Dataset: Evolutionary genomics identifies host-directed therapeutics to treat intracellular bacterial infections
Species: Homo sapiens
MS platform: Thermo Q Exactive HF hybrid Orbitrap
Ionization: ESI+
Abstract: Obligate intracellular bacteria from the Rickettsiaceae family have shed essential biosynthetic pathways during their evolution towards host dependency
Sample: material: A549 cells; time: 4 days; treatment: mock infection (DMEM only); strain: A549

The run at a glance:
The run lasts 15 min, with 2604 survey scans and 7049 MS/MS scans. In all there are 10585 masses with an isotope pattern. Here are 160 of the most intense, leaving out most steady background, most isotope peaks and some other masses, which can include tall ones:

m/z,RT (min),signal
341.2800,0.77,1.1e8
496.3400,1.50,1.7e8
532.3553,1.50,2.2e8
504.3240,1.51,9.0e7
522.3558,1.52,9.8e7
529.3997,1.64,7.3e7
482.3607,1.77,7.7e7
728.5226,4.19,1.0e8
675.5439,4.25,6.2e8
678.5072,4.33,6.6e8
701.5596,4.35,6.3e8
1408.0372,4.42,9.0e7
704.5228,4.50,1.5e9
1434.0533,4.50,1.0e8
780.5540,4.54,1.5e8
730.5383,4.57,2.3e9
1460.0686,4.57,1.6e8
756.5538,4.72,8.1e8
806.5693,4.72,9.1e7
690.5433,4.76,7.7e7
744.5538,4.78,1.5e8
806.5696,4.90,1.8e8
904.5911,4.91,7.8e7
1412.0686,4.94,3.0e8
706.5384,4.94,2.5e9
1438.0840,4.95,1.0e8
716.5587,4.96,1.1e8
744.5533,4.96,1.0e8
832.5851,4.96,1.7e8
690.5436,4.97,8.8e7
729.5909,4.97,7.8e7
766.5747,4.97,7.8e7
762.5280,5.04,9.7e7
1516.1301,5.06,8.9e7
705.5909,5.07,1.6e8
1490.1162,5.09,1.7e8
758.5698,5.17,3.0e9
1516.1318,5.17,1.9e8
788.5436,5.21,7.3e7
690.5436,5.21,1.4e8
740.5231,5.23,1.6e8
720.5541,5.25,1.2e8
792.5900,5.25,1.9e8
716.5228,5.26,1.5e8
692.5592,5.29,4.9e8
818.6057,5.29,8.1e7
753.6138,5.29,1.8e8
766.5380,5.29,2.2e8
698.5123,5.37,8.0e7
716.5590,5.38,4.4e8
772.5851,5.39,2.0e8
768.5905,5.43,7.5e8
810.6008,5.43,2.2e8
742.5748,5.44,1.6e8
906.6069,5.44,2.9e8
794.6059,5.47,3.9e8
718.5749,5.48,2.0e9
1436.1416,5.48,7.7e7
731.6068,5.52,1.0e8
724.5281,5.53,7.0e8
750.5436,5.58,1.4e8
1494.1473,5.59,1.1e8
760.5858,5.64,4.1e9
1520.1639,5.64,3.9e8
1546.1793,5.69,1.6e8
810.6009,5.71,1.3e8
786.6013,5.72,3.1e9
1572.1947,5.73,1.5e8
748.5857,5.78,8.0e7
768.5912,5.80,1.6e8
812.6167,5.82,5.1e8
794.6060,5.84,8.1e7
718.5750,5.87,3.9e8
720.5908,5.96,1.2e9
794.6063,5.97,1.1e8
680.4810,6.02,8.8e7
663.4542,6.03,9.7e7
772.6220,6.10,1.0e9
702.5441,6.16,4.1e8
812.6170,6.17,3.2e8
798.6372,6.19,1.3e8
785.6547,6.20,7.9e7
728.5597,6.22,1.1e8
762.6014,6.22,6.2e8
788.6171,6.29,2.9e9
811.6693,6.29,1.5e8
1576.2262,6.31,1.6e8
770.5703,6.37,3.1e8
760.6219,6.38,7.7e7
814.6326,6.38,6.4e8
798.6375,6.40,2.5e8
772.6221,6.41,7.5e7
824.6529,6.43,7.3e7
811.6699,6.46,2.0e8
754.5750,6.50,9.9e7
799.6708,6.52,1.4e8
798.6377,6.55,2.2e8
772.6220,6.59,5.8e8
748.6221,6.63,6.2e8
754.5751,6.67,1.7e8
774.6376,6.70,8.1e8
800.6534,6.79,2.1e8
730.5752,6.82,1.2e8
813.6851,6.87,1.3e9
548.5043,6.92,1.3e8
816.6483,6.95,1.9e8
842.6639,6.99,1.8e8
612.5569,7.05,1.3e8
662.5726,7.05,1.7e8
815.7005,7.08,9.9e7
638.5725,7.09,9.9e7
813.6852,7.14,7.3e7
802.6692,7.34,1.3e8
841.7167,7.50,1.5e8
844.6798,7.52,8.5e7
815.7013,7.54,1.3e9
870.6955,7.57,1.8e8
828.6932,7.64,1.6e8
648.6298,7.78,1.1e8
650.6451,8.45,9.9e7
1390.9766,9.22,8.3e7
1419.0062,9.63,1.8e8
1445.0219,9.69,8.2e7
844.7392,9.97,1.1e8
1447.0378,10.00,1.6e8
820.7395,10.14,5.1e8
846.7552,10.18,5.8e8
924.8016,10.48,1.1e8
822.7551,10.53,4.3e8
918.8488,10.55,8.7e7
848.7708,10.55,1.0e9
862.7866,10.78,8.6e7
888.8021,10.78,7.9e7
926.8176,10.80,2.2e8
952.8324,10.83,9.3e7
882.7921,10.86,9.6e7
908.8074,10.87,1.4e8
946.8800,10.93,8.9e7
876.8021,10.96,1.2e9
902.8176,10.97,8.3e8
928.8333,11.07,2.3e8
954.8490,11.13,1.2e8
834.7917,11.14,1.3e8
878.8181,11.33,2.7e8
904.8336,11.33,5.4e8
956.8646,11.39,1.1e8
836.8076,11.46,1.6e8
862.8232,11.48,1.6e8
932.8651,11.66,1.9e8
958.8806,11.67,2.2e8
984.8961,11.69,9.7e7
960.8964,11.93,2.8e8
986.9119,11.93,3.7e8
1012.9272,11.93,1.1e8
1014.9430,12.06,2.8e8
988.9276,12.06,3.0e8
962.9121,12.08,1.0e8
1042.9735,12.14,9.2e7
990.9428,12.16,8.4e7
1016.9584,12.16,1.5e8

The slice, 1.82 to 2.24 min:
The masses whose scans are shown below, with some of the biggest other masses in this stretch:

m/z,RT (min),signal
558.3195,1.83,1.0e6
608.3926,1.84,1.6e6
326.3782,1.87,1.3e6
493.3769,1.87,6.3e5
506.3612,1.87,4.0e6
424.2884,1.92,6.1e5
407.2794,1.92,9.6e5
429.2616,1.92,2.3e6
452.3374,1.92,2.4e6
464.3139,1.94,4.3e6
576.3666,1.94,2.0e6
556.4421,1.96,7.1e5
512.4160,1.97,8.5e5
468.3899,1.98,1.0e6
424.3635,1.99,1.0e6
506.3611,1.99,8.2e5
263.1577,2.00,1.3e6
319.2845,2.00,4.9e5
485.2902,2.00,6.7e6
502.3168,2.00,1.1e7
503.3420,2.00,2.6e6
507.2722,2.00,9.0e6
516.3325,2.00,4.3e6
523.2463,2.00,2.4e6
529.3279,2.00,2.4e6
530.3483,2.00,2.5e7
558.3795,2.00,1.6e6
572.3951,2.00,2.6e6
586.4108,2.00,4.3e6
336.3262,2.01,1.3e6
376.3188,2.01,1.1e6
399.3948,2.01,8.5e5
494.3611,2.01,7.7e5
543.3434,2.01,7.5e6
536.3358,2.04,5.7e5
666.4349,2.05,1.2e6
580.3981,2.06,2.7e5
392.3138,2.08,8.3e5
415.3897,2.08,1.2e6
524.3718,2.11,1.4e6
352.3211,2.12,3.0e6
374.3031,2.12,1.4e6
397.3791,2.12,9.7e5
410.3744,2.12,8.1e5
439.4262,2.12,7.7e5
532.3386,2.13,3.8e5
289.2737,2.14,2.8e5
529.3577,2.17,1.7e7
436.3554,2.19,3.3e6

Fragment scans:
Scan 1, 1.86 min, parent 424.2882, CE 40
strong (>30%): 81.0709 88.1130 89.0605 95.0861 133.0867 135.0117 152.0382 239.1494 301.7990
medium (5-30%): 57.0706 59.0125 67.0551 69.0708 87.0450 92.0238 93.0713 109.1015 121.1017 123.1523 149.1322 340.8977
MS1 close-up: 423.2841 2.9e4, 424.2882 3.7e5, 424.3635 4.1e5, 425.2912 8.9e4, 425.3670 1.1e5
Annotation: Low-mass fragments fit 133.0867 C6H13O3+, 121.1017 C9H13+, 109.1015 C8H13+, 95.0861 C7H11+, 89.0605 C4H9O2+, 88.1130 C5H14N+, 87.0450 C4H7O2+, 81.0709 C6H9+, 69.0708 C5H9+, 67.0551 C5H7+, 57.0706 C4H9+. Possible markers: 133.0867 (polyethylene glycol unit), 89.0605 (polyethylene glycol unit). Formula: undetermined. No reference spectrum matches. The spectrum may be mixed.

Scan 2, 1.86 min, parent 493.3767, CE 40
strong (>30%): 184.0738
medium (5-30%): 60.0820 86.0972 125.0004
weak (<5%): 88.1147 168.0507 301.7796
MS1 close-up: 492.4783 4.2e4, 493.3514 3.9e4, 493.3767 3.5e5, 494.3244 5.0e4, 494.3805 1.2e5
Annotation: Best ion formula, uncertain: C25H54N2O5P+.
Assigned peaks:
60.0820 C3H10N+
86.0972 C5H12N+
125.0004 C2H6O4P+
184.0738 C5H15NO4P+
Structure candidates for C25H53N2O5P [M+H]+, most likely first:
26% CCCCCCCCCCCCCCCCCC(=O)NCCOP(=O)([O-])OCC[N+](C)(C)C
10% CCCCCCCCCCCCCC(=O)NC(CCCC)COP(=O)([O-])OCC[N+](C)(C)C
64% not listed

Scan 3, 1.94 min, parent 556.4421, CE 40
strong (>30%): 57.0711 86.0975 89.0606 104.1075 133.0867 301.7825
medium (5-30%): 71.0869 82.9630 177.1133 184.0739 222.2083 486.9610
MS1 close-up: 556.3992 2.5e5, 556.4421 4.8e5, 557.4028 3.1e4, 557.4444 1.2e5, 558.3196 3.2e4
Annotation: Composition C28H62NO9+; not identified further. Likely class: Organooxygen compounds.
Assigned peaks:
57.0711 C4H9+
71.0869 C5H11+
89.0606 C4H9O2+
133.0867 C6H13O3+
177.1133 C8H17O4+

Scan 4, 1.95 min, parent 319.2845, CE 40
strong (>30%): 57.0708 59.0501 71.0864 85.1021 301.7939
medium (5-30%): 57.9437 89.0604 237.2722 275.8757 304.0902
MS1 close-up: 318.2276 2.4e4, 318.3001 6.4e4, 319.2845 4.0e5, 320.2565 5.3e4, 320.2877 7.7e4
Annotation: Likely formula C18H38O4 ([M+H]+, ion C18H39O4+). Likely class: Organooxygen compounds.
Assigned peaks:
57.0708 C4H9+
59.0501 C3H7O+
71.0864 C5H11+
85.1021 C6H13+

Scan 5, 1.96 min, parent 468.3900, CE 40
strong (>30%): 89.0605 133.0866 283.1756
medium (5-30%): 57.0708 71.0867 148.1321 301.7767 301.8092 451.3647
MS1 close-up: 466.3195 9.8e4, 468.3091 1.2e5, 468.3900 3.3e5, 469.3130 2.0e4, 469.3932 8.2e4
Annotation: Likely formula C24H50O7 ([M+NH4]+, ion C24H54NO7+). Likely class: Organooxygen compounds.
Assigned peaks:
57.0708 C4H9+
71.0867 C5H11+
451.3647 C24H51O7+ (NH3 lost)
Structure candidates for C24H50O7 [M+NH4]+, most likely first:
54% Hexaethylene glycol monododecyl ether, CCCCCCCCCCCCOCCOCCOCCOCCOCCOCCO
46% not listed

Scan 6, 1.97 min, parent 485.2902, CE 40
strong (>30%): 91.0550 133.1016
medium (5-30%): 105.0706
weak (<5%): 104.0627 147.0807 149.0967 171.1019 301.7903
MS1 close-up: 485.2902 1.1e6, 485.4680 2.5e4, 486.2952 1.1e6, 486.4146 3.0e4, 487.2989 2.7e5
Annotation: [M+H]+ of C29H40O6; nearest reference CCCc1ccc(C2OC(C(O)CO)C3OC(c4ccc(CCC)cc4)OC(CCC)C3O2)cc1, or a close isomer. Belongs to Benzene and substituted derivatives.
Assigned peaks:
91.0550 C7H7+
105.0706 C8H9+
133.1016 C10H13+
147.0807 C10H11O+
149.0967 C10H13O+

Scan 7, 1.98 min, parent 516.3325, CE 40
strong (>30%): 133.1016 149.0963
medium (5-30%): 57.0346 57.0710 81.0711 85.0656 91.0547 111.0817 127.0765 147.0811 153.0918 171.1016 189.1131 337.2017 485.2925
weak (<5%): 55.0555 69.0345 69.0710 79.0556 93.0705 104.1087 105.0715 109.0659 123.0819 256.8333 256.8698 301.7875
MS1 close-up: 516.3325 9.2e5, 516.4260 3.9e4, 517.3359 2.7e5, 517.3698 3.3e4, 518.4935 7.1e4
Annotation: Likely formula C30H42O6 ([M+NH4]+, ion C30H46NO6+).
Assigned peaks:
57.0346 C3H5O+
57.0710 C4H9+
69.0345 C4H5O+
69.0710 C5H9+
79.0556 C6H7+
81.0711 C6H9+
85.0656 C5H9O+
91.0547 C7H7+
93.0705 C7H9+
109.0659 C7H9O+
111.0817 C7H11O+
127.0765 C7H11O2+
133.1016 C10H13+
147.0811 C10H11O+
149.0963 C10H13O+
153.0918 C9H13O2+
189.1131 C9H17O4+
485.2925 C29H41O6+ (CH5N lost)

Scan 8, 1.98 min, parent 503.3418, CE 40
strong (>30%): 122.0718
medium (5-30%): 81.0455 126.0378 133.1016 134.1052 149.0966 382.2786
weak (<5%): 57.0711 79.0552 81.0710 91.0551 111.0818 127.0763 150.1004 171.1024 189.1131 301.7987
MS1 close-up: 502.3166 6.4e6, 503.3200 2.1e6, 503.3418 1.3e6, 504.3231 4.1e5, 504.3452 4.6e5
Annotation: Likely formula C28H47N4O2S ([M]+, ion C28H47N4O2S+). Likely class: Diazines.
Assigned peaks:
81.0455 C4H5N2+
91.0551 C7H7+
122.0718 C6H8N3+
126.0378 C6H8NS+
133.1016 C10H13+
149.0966 C10H13O+
382.2786 C20H38N4OS+•
Structure candidates for C28H47N4O2S [M]+, most likely first:
12% CCCCCCCCCCCCCCCC(=O)OCCc1sc[n+](Cc2cnc(C)nc2N)c1C (in silico)
5% CCCCCCCCCCCCCCCC(=O)Nc1nc(C)ncc1C[n+]1csc(CCO)c1C (in silico)
83% not listed

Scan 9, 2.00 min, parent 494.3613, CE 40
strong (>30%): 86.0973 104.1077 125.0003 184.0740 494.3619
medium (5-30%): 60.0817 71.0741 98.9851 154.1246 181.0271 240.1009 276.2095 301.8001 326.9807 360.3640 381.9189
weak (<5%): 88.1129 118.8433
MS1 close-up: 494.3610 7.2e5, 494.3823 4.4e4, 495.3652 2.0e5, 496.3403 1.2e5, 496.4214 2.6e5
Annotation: [M+H]+ of LPC O-17:1, C25H52NO6P.
Assigned peaks:
60.0817 C3H10N+
86.0973 C5H12N+
88.1129 C5H14N+
98.9851 H4O4P+
104.1077 C5H14NO+
125.0003 C2H6O4P+
154.1246 C9H16NO+
181.0271 C5H10O5P+
184.0740 C5H15NO4P+
240.1009 C8H19NO5P+
494.3619 C25H53NO6P+ (precursor)

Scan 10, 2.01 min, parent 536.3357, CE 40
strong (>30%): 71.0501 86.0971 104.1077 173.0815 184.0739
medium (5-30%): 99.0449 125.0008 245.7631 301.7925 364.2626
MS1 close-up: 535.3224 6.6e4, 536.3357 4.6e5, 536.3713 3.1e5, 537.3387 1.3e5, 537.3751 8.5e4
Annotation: Composition C26H51NO8P+; not identified further. Likely class: Glycerophospholipids.
Assigned peaks:
71.0501 C4H7O+
86.0971 C5H12N+
99.0449 C5H7O2+
104.1077 C5H14NO+
125.0008 C2H6O4P+
173.0815 C8H13O4+
184.0739 C5H15NO4P+
364.2626 C18H39NO4P+

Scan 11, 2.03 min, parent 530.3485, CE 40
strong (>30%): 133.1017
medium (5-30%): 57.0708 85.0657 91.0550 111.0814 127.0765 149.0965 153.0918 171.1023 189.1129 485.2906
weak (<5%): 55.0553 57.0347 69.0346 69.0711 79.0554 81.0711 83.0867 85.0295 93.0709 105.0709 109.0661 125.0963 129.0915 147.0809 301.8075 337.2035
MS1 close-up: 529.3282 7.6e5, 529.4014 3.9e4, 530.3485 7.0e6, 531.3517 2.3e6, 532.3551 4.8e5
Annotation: Likely formula C31H44O6 ([M+NH4]+, ion C31H48NO6+). Likely class: Benzene and substituted derivatives.
Assigned peaks:
57.0708 C4H9+
69.0711 C5H9+
79.0554 C6H7+
81.0711 C6H9+
85.0657 C5H9O+
91.0550 C7H7+
111.0814 C7H11O+
127.0765 C7H11O2+
133.1017 C10H13+
149.0965 C10H13O+
153.0918 C9H13O2+
171.1023 C9H15O3+
189.1129 C9H17O4+
337.2035 C19H29O5+

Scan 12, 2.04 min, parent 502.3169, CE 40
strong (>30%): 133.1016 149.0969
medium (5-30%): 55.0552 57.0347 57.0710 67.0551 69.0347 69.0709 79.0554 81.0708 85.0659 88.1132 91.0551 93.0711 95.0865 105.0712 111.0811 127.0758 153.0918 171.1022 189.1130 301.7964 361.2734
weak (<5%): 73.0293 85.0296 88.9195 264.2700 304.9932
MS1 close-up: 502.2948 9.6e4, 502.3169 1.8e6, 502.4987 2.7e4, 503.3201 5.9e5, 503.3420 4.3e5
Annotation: Appears at about the same time as scan 6, and the two masses fit one molecule, C29H40O6, as [M+H]+ there and [M+NH4]+ here. [M+NH4]+ of C29H40O6, probably CCCc1ccc(C2OC(C(O)CO)C3OC(c4ccc(CCC)cc4)OC(CCC)C3O2)cc1. Likely class: Benzene and substituted derivatives.
Assigned peaks:
55.0552 C4H7+
57.0347 C3H5O+
57.0710 C4H9+
67.0551 C5H7+
69.0347 C4H5O+
69.0709 C5H9+
73.0293 C3H5O2+
79.0554 C6H7+
81.0708 C6H9+
85.0296 C4H5O2+
85.0659 C5H9O+
91.0551 C7H7+ benzyl/tropylium
93.0711 C7H9+
95.0865 C7H11+
105.0712 C8H9+
111.0811 C7H11O+
127.0758 C7H11O2+
133.1016 C10H13+
149.0969 C10H13O+
153.0918 C9H13O2+
171.1022 C9H15O3+
189.1130 C9H17O4+
264.2700 C18H34N+
Structure candidates for C29H40O6 [M+NH4]+, most likely first:
78% CCCc1ccc(C2OC(C(O)CO)C3OC(c4ccc(CCC)cc4)OC(CCC)C3O2)cc1
22% not listed

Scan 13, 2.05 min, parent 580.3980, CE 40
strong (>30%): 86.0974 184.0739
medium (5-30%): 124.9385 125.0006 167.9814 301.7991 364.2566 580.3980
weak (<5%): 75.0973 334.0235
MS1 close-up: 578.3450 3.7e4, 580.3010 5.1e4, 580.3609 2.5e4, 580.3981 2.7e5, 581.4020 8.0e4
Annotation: Composition C29H59NO8P+; not identified further. Likely class: Glycerophospholipids.
Assigned peaks:
86.0974 C5H12N+
125.0006 C2H6O4P+
184.0739 C5H15NO4P+
580.3980 C29H59NO8P+ (precursor)

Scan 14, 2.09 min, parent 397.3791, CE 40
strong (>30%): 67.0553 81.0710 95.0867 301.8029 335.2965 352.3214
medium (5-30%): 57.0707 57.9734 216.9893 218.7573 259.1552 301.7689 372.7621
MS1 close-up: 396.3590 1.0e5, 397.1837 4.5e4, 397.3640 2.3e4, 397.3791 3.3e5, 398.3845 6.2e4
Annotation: Best ion formula, uncertain: C24H49N2O2+. A better scan would help confirm this.

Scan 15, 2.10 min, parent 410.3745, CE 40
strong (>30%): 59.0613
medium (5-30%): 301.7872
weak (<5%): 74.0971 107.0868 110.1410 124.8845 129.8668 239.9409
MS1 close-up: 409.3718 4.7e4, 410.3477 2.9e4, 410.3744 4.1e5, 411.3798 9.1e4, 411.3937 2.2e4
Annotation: Low-mass fragments fit 59.0613 C2H7N2+. Tentative formulas, best first: C24H48N3O2+, score 0.36. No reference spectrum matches.

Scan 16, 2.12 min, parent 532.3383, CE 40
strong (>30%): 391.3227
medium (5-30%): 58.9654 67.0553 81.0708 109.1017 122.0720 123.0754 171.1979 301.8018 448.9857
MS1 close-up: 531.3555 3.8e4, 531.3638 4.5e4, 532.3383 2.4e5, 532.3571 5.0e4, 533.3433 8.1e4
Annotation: Level 3: LPE 22:3 | C27H50NO7P | [M+H]+.
Assigned peaks:
67.0553 C5H7+
81.0708 C6H9+
109.1017 C8H13+
391.3227 C25H43O3+

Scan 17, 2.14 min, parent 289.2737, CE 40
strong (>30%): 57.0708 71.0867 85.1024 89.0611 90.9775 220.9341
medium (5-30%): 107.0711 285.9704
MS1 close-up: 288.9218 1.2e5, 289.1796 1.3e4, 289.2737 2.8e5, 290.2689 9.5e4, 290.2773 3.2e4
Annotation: Likely formula C17H36O3 ([M+H]+, ion C17H37O3+). Likely class: Organooxygen compounds.
Assigned peaks:
57.0708 C4H9+
71.0867 C5H11+
85.1024 C6H13+
107.0711 C4H11O3+

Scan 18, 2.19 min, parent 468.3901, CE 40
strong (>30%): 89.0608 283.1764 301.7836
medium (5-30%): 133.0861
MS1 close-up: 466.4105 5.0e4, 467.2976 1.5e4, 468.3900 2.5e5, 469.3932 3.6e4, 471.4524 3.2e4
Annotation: Best ion formula, uncertain: C24H54NO7+.
Assigned peaks:
283.1764 C12H27O7+
Structure candidates for C24H50O7 [M+NH4]+, most likely first:
35% Hexaethylene glycol monododecyl ether, CCCCCCCCCCCCOCCOCCOCCOCCOCCOCCO
65% not listed

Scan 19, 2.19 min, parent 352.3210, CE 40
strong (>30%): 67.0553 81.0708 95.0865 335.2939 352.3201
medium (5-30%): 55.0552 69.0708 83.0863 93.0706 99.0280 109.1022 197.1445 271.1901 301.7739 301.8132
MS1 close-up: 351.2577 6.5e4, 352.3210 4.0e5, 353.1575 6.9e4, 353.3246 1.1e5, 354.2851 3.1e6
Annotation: Composition C22H42NO2+; not identified further.
Assigned peaks:
55.0552 C4H7+
67.0553 C5H7+
69.0708 C5H9+
81.0708 C6H9+
83.0863 C6H11+
93.0706 C7H9+
95.0865 C7H11+
109.1022 C8H13+
352.3201 C22H42NO2+ (precursor)

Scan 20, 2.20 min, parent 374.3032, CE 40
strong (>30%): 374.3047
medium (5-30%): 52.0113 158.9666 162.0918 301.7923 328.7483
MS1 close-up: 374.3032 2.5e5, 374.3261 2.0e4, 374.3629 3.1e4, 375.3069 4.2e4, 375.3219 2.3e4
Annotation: Composition C22H41NNaO2+; not identified further. Another ion of the same compound would help confirm this.

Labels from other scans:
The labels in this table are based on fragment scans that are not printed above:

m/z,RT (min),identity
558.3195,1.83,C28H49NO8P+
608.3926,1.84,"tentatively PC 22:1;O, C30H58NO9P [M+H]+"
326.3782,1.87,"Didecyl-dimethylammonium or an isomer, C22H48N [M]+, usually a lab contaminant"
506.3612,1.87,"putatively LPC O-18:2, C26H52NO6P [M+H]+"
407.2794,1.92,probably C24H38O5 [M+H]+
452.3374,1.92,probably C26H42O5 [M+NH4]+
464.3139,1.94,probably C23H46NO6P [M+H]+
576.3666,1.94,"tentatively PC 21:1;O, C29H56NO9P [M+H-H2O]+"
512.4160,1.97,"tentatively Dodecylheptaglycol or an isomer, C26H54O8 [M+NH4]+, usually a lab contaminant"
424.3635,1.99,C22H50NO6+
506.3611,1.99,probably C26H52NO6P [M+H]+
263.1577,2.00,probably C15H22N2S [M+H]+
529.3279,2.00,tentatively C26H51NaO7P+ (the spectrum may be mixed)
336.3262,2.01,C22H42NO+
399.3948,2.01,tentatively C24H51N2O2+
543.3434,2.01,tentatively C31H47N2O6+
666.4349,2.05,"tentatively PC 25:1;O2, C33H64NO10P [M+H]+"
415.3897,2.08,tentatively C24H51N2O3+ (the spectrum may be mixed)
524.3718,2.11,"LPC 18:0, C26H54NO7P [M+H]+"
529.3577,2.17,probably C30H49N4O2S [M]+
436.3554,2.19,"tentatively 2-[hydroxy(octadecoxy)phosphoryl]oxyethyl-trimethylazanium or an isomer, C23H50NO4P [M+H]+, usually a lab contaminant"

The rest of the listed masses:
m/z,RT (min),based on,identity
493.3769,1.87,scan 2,tentatively C25H54N2O5P+
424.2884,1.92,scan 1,no label
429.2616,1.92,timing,probably [M+Na]+ of the molecule that gives 407.2794 (C24H38O5)
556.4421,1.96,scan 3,C28H62NO9+
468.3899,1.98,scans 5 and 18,probably C24H50O7 [M+NH4]+
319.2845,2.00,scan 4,probably C18H38O4 [M+H]+
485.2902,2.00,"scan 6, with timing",probably [M+H]+ of the molecule that gives 502.3168 (C29H40O6)
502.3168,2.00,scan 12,"likely CCCc1ccc(C2OC(C(O)CO)C3OC(c4ccc(CCC)cc4)OC(CCC)C3O2)cc1, C29H40O6 [M+NH4]+"
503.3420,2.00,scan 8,probably C28H47N4O2S [M]+
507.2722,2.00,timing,probably [M+Na]+ of the molecule that gives 502.3168 (C29H40O6)
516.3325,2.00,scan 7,probably C30H42O6 [M+NH4]+
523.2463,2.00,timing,probably [M+K]+ of the molecule that gives 502.3168 (C29H40O6)
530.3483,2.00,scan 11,probably C31H44O6 [M+NH4]+
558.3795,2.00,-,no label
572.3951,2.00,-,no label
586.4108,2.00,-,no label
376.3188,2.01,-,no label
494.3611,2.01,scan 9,"LPC O-17:1, C25H52NO6P [M+H]+"
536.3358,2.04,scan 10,C26H51NO8P+
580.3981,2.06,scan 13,C29H59NO8P+
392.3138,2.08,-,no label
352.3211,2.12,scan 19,C22H42NO2+
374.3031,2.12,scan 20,probably C22H41NNaO2+
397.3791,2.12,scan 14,tentatively C24H49N2O2+
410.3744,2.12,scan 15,no label
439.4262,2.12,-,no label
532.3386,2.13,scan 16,"LPE 22:3, C27H50NO7P [M+H]+"
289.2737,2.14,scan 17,probably C17H36O3 [M+H]+

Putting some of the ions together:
- At 1.92 min, 2 masses probably come from one molecule, C24H38O5: 407.2794 [M+H]+ and 429.2616 [M+Na]+.
- At 2.00 min, 4 masses probably come from one molecule, likely CCCc1ccc(C2OC(C(O)CO)C3OC(c4ccc(CCC)cc4)OC(CCC)C3O2)cc1 (C29H40O6): 502.3168 [M+NH4]+, 485.2902 [M+H]+, 507.2722 [M+Na]+ and 523.2463 [M+K]+.